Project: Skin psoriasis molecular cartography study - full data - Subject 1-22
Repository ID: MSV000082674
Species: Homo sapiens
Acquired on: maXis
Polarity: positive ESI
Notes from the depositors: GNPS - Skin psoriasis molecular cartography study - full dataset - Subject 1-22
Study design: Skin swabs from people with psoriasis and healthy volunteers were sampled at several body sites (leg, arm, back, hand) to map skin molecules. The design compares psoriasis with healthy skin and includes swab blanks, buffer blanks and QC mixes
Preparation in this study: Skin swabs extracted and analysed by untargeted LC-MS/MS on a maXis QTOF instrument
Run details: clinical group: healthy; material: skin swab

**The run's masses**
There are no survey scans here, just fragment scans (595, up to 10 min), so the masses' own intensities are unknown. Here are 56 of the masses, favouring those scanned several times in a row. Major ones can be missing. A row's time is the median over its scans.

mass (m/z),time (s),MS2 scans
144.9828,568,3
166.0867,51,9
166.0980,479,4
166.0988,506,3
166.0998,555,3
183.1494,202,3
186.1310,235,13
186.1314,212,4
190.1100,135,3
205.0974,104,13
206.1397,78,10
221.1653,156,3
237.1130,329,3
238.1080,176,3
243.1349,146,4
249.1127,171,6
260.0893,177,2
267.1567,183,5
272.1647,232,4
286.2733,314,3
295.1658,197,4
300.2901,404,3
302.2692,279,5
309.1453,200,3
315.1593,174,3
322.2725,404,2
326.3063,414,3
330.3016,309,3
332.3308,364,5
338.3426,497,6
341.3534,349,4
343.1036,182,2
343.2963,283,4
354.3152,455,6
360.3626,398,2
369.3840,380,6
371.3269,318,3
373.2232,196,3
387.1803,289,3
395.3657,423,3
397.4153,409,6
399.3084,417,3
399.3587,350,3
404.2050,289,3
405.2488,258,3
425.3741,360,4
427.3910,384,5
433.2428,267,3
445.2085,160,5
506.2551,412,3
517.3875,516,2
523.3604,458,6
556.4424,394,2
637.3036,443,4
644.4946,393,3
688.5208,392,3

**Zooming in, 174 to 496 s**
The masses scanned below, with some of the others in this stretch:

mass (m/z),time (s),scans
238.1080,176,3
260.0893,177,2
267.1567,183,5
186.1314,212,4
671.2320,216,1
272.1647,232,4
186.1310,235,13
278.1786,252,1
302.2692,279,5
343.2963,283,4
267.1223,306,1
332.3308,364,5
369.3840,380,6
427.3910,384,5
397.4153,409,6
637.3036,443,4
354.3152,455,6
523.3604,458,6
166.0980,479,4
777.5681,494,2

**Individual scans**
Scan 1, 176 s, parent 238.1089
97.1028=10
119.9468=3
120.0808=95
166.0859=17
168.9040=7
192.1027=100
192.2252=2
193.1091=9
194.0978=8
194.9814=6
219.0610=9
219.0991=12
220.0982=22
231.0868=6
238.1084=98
Tentatively N-lactoyl-phenylalanine, CC(O)C(=O)NC(Cc1ccccc1)C(=O)O (C12H15NO4, [M+H]+). Class: Carboxylic acids and derivatives.
Possible structures for C12H15NO4 [M+H]+ (probability):
N-lactoyl-phenylalanine, CC(O)C(=O)NC(Cc1ccccc1)C(=O)O 60%
3-hydroxypropionyl phenylalanine, O=C(CCO)NC(Cc1ccccc1)C(=O)O 7%
not listed 33%
Peaks:
238.1084 precursor
220.0982 C12H14NO3+ loss of H2O
192.1027 C11H14NO2+ loss of CH2O2
166.0859 C9H12NO2+ loss of C3H4O2
120.0808 C8H10N+

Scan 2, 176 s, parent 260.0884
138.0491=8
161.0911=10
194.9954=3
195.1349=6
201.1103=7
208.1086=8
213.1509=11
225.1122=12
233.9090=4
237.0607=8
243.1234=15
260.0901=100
Elutes with scan 1, and together they fit one molecule, C12H15NO4, as [M+H]+ there and [M+Na]+ here. So this ion is probably C12H15NNaO4+.

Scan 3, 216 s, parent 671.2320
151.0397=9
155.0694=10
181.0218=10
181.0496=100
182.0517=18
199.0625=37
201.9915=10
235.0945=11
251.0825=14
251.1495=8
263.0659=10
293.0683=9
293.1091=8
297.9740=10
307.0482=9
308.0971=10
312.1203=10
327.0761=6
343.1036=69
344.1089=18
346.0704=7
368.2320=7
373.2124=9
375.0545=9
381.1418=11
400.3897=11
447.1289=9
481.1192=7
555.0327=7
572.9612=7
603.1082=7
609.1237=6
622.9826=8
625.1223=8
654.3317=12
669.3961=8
C34H39O14+; most likely C34H38O14 as [M+H]+. No structure assigned. A better scan would help confirm this.
Peaks:
447.1289 C22H23O10+
375.0545 C14H15O12+
343.1036 C15H19O9+
251.1495 C11H23O6+
235.0945 C13H15O4+
181.0496 C9H9O4+
155.0694 C8H11O3+
151.0397 C8H7O3+

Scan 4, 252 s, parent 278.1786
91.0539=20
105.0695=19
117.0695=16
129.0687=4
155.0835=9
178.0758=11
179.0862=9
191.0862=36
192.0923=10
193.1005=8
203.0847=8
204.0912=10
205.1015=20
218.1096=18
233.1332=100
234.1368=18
Not annotated.

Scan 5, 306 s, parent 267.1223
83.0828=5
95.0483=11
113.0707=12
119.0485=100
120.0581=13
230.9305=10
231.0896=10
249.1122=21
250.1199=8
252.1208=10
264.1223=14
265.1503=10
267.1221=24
C14H19O5+; most likely C14H18O5 as [M+H]+. No structure assigned. Class: Benzene and substituted derivatives.
Peaks:
267.1221 precursor
249.1122 C14H17O4+ loss of H2O
120.0581 C8H8O+•
119.0485 C8H7O+
95.0483 C6H7O+

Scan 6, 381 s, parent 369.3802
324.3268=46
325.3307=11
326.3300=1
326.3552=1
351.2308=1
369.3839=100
Likely Stearamidopropyl dimethylamine, CCCCCCCCCCCCCCCCCC(=O)NCCCN(C)C or a close isomer (C23H48N2O, [M+H]+). Class: Fatty Acyls.
Peaks:
369.3839 precursor
324.3268 C21H42NO+ loss of C2H7N

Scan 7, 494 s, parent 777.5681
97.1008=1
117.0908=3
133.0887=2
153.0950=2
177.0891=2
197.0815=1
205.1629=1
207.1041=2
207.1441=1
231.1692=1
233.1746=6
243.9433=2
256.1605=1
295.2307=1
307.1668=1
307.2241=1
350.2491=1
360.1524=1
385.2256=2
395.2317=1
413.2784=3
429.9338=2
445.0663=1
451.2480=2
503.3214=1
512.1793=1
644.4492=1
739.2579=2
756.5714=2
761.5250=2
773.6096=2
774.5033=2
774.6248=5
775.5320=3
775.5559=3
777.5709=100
Low-mass fragments fit 97.1008 C7H13+.

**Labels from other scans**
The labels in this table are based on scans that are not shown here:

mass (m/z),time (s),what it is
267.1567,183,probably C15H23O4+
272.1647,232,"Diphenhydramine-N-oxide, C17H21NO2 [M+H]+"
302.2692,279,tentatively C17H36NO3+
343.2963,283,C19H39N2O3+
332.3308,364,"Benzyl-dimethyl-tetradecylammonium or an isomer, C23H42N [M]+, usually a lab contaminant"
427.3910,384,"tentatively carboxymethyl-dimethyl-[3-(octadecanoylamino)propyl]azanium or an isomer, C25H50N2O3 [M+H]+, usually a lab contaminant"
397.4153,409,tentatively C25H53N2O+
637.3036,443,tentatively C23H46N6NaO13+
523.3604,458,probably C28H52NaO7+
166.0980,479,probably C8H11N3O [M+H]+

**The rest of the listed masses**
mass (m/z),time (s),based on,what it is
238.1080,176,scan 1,"tentatively N-lactoyl-phenylalanine, C12H15NO4 [M+H]+"
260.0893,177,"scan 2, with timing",probably [M+Na]+ of the molecule that gives 238.1080 (tentatively N-lactoyl-phenylalanine)
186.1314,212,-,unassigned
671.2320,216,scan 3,probably C34H38O14 [M+H]+
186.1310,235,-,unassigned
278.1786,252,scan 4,unassigned
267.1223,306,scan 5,probably C14H18O5 [M+H]+
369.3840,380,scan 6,"likely Stearamidopropyl dimethylamine or an isomer, C23H48N2O [M+H]+, usually a lab contaminant"
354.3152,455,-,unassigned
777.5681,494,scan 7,unassigned

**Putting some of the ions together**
- At 176 s, 2 masses probably come from one molecule, tentatively N-lactoyl-phenylalanine (C12H15NO4): 238.1080 [M+H]+ and 260.0893 [M+Na]+.